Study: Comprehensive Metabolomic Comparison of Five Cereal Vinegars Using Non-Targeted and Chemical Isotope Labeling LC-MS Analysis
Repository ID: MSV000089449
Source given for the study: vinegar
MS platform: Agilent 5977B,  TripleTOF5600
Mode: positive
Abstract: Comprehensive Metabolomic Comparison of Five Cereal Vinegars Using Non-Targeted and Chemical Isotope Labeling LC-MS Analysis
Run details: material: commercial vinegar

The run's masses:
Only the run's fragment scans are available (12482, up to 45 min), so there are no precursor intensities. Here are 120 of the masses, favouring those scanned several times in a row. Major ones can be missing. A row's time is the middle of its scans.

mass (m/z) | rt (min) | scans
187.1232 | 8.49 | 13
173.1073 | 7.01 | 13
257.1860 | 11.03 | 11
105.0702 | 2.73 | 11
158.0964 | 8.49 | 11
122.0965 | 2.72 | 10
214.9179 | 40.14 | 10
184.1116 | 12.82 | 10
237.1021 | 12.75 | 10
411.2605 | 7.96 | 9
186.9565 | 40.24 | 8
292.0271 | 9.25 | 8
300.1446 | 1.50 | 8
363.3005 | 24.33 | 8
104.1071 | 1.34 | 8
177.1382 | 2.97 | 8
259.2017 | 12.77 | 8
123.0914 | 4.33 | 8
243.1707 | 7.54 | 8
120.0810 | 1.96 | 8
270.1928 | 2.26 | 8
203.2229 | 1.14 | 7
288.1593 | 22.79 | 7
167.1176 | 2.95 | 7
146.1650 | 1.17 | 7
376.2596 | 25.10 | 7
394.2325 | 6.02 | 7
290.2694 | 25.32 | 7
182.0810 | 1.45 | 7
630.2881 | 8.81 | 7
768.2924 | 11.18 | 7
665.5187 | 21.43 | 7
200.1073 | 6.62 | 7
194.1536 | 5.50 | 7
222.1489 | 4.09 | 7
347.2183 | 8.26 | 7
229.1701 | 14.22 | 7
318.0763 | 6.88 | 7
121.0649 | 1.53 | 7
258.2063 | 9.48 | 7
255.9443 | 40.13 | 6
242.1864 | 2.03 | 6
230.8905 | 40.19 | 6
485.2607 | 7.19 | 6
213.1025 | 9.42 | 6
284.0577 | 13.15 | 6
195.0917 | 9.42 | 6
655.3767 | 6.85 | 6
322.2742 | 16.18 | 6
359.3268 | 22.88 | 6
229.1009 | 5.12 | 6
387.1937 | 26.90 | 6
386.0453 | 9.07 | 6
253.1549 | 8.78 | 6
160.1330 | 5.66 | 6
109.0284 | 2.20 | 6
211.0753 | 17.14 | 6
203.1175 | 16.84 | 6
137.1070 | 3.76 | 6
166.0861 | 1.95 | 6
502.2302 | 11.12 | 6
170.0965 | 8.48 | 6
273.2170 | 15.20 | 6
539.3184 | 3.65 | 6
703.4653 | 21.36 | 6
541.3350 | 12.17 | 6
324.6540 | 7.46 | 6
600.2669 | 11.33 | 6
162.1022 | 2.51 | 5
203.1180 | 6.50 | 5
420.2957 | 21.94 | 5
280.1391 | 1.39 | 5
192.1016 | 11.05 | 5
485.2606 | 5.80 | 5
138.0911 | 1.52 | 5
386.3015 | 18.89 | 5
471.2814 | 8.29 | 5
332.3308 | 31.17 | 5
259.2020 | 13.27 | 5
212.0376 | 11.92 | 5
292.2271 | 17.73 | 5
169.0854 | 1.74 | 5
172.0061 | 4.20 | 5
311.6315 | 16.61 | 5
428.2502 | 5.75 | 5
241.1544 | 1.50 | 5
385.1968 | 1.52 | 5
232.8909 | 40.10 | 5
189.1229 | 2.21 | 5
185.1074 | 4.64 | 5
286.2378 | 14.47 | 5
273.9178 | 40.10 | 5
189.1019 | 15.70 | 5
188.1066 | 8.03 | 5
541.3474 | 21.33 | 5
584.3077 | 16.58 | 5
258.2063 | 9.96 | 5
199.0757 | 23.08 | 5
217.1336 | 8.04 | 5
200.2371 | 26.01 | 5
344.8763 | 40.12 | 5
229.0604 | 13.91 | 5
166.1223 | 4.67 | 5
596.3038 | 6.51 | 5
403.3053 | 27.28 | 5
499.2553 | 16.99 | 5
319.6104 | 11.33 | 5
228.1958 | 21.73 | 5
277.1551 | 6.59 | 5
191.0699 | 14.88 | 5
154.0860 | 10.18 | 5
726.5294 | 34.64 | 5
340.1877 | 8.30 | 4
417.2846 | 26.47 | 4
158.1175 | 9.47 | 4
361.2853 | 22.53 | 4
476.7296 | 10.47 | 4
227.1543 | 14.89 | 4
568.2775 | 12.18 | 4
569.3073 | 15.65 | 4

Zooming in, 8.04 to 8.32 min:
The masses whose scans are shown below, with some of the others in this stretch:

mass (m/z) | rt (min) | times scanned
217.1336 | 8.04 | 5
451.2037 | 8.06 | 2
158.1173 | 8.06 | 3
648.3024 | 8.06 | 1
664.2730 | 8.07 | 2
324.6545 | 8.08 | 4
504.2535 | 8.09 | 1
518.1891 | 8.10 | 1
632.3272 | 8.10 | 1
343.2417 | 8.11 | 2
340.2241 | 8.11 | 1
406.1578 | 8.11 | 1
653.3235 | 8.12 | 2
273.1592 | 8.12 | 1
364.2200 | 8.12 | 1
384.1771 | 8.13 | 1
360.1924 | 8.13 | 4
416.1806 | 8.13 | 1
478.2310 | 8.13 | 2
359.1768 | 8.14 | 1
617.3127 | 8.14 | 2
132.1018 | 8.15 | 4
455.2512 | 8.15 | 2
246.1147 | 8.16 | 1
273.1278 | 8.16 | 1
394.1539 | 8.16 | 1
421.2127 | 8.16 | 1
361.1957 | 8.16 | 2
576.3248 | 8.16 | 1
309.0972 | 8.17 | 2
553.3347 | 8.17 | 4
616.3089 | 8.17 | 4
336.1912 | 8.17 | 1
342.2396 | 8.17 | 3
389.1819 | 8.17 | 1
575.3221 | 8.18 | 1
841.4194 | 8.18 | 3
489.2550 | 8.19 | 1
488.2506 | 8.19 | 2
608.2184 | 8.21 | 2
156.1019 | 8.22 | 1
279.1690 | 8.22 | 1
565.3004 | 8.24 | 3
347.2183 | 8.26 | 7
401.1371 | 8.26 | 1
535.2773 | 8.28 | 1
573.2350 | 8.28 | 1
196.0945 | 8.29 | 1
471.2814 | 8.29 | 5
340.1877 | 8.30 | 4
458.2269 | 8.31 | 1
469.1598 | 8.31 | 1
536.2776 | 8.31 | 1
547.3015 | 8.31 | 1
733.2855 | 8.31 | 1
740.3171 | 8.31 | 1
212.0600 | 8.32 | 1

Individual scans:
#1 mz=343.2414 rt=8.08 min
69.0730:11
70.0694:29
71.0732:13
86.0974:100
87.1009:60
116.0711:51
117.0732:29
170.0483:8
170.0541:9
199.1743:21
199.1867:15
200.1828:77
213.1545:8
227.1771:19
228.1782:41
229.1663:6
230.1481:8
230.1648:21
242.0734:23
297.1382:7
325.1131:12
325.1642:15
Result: Composition C17H32N3O4+; not identified further. The selected precursor is its M+1 isotope peak.

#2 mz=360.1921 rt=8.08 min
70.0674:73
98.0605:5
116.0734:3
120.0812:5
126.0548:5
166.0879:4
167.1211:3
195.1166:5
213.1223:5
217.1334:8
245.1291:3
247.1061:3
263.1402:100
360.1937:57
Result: [M+H]+ of C19H25N3O4; a weak lead is Pro-Pro-Phe, O=C(O)C(Cc1ccccc1)NC(=O)C1CCCN1C(=O)C1CCCN1 or something close to it. Class: Polypeptides.
Assigned peaks:
- 98.0605 = C5H8NO+
- 120.0812 = C8H10N+
- 126.0548 = C6H8NO2+
- 166.0879 = C9H12NO2+ (C10H14N2O2 lost)
- 195.1166 = C15H15+ (C4H11N3O4 lost)
- 217.1334 = C13H17N2O+ (C6H9NO3 lost)
- 263.1402 = C14H19N2O3+ (C5H7NO lost)
- 360.1937 = C19H26N3O4+ (precursor)

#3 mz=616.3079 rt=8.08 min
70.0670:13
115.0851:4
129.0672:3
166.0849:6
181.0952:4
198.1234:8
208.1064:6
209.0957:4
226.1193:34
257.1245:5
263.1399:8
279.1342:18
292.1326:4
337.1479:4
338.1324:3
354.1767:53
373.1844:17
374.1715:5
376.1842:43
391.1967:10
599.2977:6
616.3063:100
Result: [M+H]+ of C29H41N7O8; a weak lead is NC(=O)CCC(NC(=O)C1CCCN1)C(=O)NC(CCC(N)=O)C(=O)N1CCCC1C(=O)NC(Cc1ccccc1)C(=O)O or something close to it. Class: Polypeptides.
Chance of each structure for C29H41N7O8 [M+H]+:
- NC(=O)CCC(NC(=O)C1CCCN1)C(=O)NC(CCC(N)=O)C(=O)N1CCCC1C(=O)NC(Cc1ccccc1)C(=O)O, p=0.33
- not listed, p=0.67
Assigned peaks:
- 129.0672 = C5H9N2O2+
- 198.1234 = C9H16N3O2+
- 209.0957 = C15H13O+
- 226.1193 = C10H16N3O3+
- 263.1399 = C14H19N2O3+
- 338.1324 = C10H20N5O8+
- 374.1715 = C19H24N3O5+
- 616.3063 = C29H42N7O8+ (precursor)

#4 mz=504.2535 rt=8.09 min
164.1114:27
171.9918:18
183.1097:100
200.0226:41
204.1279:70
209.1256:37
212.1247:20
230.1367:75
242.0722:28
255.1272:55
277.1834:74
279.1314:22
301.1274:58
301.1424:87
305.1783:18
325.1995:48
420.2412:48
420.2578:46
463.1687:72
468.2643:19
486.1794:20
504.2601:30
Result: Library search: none. No confident formula.

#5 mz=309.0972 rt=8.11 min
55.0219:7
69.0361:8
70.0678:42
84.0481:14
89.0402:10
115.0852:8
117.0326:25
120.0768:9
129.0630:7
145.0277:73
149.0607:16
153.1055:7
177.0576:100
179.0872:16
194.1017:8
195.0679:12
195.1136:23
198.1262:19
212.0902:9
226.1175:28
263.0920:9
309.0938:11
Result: Composition C15H17O7+; not identified further. This scan alone may not settle the call. Much of the strong signal is not assigned to this ion.

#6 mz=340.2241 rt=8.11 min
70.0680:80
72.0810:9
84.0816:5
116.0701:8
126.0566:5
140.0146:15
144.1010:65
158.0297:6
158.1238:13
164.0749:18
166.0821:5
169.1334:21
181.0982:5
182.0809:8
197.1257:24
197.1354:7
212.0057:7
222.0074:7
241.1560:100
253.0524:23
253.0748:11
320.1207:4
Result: C17H30N3O4+; most likely C17H29N3O4 as [M+H]+. No structure assigned.

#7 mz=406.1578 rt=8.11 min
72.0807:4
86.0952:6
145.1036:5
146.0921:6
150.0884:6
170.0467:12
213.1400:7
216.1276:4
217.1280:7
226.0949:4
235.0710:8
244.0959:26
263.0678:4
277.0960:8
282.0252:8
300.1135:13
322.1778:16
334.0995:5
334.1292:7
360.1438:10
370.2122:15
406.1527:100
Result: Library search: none. No confident formula. Mass differences fit C6H12O6 to 226.0949. Small ions: 146.0921 C5H12N3O2+, 72.0807 C4H10N+.

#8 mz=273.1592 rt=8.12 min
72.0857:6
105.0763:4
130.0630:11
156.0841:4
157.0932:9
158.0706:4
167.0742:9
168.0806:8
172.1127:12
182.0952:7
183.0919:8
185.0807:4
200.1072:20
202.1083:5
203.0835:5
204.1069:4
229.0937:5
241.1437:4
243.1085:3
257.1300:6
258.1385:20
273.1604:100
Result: C16H21N2O2+; most likely C16H20N2O2 as [M+H]+. No structure assigned.

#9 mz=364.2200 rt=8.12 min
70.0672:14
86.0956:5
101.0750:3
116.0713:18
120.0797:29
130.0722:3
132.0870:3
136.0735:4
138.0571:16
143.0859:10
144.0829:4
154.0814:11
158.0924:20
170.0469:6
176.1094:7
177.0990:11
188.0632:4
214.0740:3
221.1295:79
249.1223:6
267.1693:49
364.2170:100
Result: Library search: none. No confident formula. Small ions: 158.0924 C6H12N3O2+, 143.0859 C11H11+, 116.0713 C5H10NO2+, 86.0956 C5H12N+.

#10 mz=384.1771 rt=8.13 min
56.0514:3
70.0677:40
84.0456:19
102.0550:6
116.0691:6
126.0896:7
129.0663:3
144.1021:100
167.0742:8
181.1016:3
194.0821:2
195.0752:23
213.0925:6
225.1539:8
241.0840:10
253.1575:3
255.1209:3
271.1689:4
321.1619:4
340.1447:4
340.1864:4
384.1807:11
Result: Best ion formula, uncertain: C17H26N3O7+.
Assigned peaks:
- 84.0456 = C4H6NO+
- 102.0550 = C4H8NO2+
- 144.1021 = C7H14NO2+
- 213.0925 = C14H13O2+
- 241.0840 = C10H13N2O5+ (C7H13NO2 lost)
- 340.1864 = C16H26N3O5+ (CO2 lost)
- 384.1807 = C17H26N3O7+ (precursor)

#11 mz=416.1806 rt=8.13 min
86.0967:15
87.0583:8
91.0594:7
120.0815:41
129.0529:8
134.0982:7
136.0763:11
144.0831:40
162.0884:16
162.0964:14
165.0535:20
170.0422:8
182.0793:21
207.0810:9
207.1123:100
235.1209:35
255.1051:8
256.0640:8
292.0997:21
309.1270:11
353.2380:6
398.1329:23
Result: Best ion formula, uncertain: C21H26N3O6+.
Chance of each structure for C21H25N3O6 [M+H]+:
- Ala-Tyr-Tyr, CC(N)C(=O)NC(Cc1ccc(O)cc1)C(=O)NC(Cc1ccc(O)cc1)C(=O)O, p=0.18
- Ser-Phe-Tyr, NC(CO)C(=O)NC(Cc1ccccc1)C(=O)NC(Cc1ccc(O)cc1)C(=O)O, p=0.16
- Tyr-Ala-Tyr, CC(NC(=O)C(N)Cc1ccc(O)cc1)C(=O)NC(Cc1ccc(O)cc1)C(=O)O, p=0.09
- Phe-Ser-Tyr, NC(Cc1ccccc1)C(=O)NC(CO)C(=O)NC(Cc1ccc(O)cc1)C(=O)O, p=0.04
- not listed, p=0.53
Assigned peaks:
- 86.0967 = C5H12N+
- 120.0815 = C8H10N+
- 136.0763 = C8H10NO+
- 162.0884 = C5H12N3O3+
- 165.0535 = C7H7N3O2+•
- 207.0810 = C15H11O+
- 207.1123 = C11H15N2O2+
- 235.1209 = C13H17NO3+•
- 292.0997 = C18H14NO3+

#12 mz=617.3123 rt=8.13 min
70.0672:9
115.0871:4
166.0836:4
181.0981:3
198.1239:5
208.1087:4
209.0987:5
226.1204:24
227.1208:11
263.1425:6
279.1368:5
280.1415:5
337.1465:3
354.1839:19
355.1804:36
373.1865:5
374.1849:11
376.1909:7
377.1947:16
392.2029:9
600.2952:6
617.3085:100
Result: [M+H]+ of C29H41N7O8; a weak lead is NC(=O)CCC(NC(=O)C1CCCN1)C(=O)NC(CCC(N)=O)C(=O)N1CCCC1C(=O)NC(Cc1ccccc1)C(=O)O or something close to it. Class: Polypeptides. The selected precursor is its M+1 isotope peak.

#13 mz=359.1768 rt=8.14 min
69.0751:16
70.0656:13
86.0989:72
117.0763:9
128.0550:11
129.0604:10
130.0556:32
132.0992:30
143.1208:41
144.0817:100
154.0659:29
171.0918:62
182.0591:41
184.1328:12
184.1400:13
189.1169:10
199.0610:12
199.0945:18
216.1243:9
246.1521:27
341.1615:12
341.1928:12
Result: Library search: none. No confident formula. Small ions: 171.0918 C11H11N2+, 144.0817 C10H10N+, 70.0656 C4H8N+.

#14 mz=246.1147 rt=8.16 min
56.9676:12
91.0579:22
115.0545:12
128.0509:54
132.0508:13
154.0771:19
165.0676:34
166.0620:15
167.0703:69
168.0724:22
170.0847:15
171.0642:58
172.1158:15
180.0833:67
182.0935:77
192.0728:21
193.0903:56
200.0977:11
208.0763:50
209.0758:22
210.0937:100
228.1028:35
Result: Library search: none. No confident formula. Mass differences fit 2 H2O to 210.0937, C2H2O3 to 172.1158. Small ions: 128.0509 C9H6N+, 115.0545 C9H7+.

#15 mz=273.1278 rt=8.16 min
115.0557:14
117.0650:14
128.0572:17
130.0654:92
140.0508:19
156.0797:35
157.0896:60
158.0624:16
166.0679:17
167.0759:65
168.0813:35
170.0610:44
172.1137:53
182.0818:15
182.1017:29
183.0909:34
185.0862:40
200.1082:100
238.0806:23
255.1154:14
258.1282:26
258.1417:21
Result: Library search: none. No confident formula. Small ions: 115.0557 C9H7+.

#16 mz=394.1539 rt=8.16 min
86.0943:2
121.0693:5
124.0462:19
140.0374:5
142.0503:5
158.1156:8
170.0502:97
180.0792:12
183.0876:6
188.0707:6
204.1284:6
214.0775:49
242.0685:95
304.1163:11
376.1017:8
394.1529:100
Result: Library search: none. No confident formula. Small ions: 142.0503 C6H8NO3+.

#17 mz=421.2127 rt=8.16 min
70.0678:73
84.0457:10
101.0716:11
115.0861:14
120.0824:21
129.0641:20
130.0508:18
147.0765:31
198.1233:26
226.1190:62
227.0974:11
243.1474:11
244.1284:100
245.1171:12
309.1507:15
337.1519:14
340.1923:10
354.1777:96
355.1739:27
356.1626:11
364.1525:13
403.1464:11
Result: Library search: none. No confident formula. Small ions: 147.0765 C5H11N2O3+, 130.0508 C5H8NO3+, 115.0861 C5H11N2O+, 101.0716 C4H9N2O+, 84.0457 C4H6NO+.

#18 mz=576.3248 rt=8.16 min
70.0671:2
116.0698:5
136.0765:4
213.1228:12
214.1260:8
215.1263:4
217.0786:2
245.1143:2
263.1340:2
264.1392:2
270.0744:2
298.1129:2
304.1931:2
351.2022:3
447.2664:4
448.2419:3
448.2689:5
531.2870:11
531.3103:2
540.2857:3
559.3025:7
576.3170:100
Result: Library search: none. No confident formula. Mass differences fit NH3 to 559.3025. Small ions: 136.0765 C8H10NO+, 116.0698 C5H10NO2+. Commonly read as 136.0765 (tyrosine immonium), though other structures fit.

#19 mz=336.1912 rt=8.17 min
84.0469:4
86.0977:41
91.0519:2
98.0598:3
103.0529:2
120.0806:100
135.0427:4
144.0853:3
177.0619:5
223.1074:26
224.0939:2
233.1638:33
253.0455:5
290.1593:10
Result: [M+H]+ of C17H25N3O4; a weak lead is Leu-Phe-Gly, CC(C)CC(N)C(=O)NC(Cc1ccccc1)C(=O)NCC(=O)O or something close to it. Class: Polypeptides.
Chance of each structure for C17H25N3O4 [M+H]+:
- Leu-Phe-Gly, CC(C)CC(N)C(=O)NC(Cc1ccccc1)C(=O)NCC(=O)O, p=0.20
- Ile-Phe-Gly, CCC(C)C(N)C(=O)NC(Cc1ccccc1)C(=O)NCC(=O)O, p=0.07
- not listed, p=0.73
Assigned peaks:
- 86.0977 = C5H12N+
- 120.0806 = C8H10N+
- 223.1074 = C11H15N2O3+ (C6H11NO lost)
- 233.1638 = C14H21N2O+ (C3H5NO3 lost)

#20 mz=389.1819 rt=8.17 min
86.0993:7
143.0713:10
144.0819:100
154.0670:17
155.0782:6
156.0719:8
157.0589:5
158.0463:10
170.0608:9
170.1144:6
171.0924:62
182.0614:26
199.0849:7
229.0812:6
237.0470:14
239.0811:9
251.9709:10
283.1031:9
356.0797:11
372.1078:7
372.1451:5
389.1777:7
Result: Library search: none. Tentative formulas, best first: C19H25N4O5+ 0.10. Small ions: 144.0819 C10H10N+, 143.0713 C7H11O3+.

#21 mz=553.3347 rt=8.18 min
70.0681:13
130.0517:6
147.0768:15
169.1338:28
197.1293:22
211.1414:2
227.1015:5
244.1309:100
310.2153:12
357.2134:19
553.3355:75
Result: C26H45N6O7+; most likely C26H44N6O7 as [M+H]+. No structure assigned. Class: Polypeptides.
Assigned peaks:
- 147.0768 = C5H11N2O3+
- 169.1338 = C9H17N2O+
- 197.1293 = C10H17N2O2+
- 244.1309 = C10H18N3O4+
- 357.2134 = C16H29N4O5+ (C10H16N2O2 lost)
- 553.3355 = C26H45N6O7+ (precursor)

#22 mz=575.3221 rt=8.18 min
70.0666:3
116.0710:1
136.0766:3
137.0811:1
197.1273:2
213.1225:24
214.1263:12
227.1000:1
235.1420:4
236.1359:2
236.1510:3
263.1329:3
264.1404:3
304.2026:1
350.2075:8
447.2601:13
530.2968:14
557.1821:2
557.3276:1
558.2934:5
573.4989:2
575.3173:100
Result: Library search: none. No confident formula. Small ions: 136.0766 C8H10NO+, 116.0710 C5H10NO2+.

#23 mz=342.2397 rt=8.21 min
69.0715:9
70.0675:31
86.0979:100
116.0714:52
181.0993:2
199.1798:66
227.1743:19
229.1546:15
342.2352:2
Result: Best ion formula, uncertain: C17H32N3O4+. This scan alone may not settle the call.

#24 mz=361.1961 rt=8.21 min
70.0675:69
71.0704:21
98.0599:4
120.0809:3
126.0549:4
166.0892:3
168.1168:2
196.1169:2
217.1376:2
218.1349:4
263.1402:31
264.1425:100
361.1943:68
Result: Best ion formula, uncertain: C19H26N3O4+. The selected precursor is its M+1 isotope peak.

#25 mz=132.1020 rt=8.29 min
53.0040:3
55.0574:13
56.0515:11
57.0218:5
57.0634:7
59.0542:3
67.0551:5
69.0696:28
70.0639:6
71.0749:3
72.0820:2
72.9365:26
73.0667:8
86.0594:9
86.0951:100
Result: Composition C6H14NO2+; not identified further. This scan alone may not settle the call.

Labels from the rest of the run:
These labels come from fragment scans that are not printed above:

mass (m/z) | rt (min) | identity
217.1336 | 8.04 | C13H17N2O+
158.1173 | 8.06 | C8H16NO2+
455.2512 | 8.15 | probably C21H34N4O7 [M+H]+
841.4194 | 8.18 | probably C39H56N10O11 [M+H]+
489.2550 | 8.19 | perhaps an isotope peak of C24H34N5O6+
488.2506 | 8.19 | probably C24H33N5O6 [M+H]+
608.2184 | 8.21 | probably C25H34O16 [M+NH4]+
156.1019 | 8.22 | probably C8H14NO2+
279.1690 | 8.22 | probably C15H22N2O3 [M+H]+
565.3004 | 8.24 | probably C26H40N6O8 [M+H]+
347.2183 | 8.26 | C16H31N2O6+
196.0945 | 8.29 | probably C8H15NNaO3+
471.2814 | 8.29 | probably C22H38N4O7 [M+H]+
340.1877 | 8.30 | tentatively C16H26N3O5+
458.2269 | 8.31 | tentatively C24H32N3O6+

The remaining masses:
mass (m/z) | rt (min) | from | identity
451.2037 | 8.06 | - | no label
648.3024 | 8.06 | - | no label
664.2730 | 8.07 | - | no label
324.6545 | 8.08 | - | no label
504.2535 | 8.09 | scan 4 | no label
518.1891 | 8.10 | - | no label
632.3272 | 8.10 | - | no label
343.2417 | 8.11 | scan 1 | perhaps an isotope peak of C17H32N3O4+
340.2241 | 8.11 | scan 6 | probably C17H29N3O4 [M+H]+
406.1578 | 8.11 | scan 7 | no label
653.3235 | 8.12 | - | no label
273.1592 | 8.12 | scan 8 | probably C16H20N2O2 [M+H]+
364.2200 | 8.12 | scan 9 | no label
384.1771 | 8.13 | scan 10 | tentatively C17H26N3O7+
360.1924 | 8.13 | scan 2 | tentatively Pro-Pro-Phe or an isomer, C19H25N3O4 [M+H]+
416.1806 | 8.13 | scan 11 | tentatively C21H26N3O6+
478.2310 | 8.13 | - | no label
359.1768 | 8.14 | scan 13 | no label
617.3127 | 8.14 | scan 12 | perhaps an isotope peak of C29H42N7O8+
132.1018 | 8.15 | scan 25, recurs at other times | probably C6H14NO2+ (perhaps background, or a peak's tail)
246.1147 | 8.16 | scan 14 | no label
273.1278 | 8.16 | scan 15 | no label
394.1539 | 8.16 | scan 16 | no label
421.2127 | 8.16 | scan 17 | no label
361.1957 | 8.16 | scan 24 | perhaps an isotope peak of C19H26N3O4+
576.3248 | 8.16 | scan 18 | no label
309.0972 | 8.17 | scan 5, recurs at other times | probably C15H17O7+ (the spectrum may be mixed) (perhaps background, or a peak's tail)
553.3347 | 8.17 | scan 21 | probably C26H44N6O7 [M+H]+
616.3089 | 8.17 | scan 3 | tentatively NC(=O)CCC(NC(=O)C1CCCN1)C(=O)NC(CCC(N)=O)C(=O)N1CCCC1C(=O)NC(Cc1ccccc1)C(=O)O or an isomer, C29H41N7O8 [M+H]+
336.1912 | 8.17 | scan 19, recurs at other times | tentatively Leu-Phe-Gly or an isomer, C17H25N3O4 [M+H]+ (perhaps background, or a peak's tail)
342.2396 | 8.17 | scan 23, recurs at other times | tentatively C17H32N3O4+ (perhaps background, or a peak's tail)
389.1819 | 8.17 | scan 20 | no label
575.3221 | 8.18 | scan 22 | no label
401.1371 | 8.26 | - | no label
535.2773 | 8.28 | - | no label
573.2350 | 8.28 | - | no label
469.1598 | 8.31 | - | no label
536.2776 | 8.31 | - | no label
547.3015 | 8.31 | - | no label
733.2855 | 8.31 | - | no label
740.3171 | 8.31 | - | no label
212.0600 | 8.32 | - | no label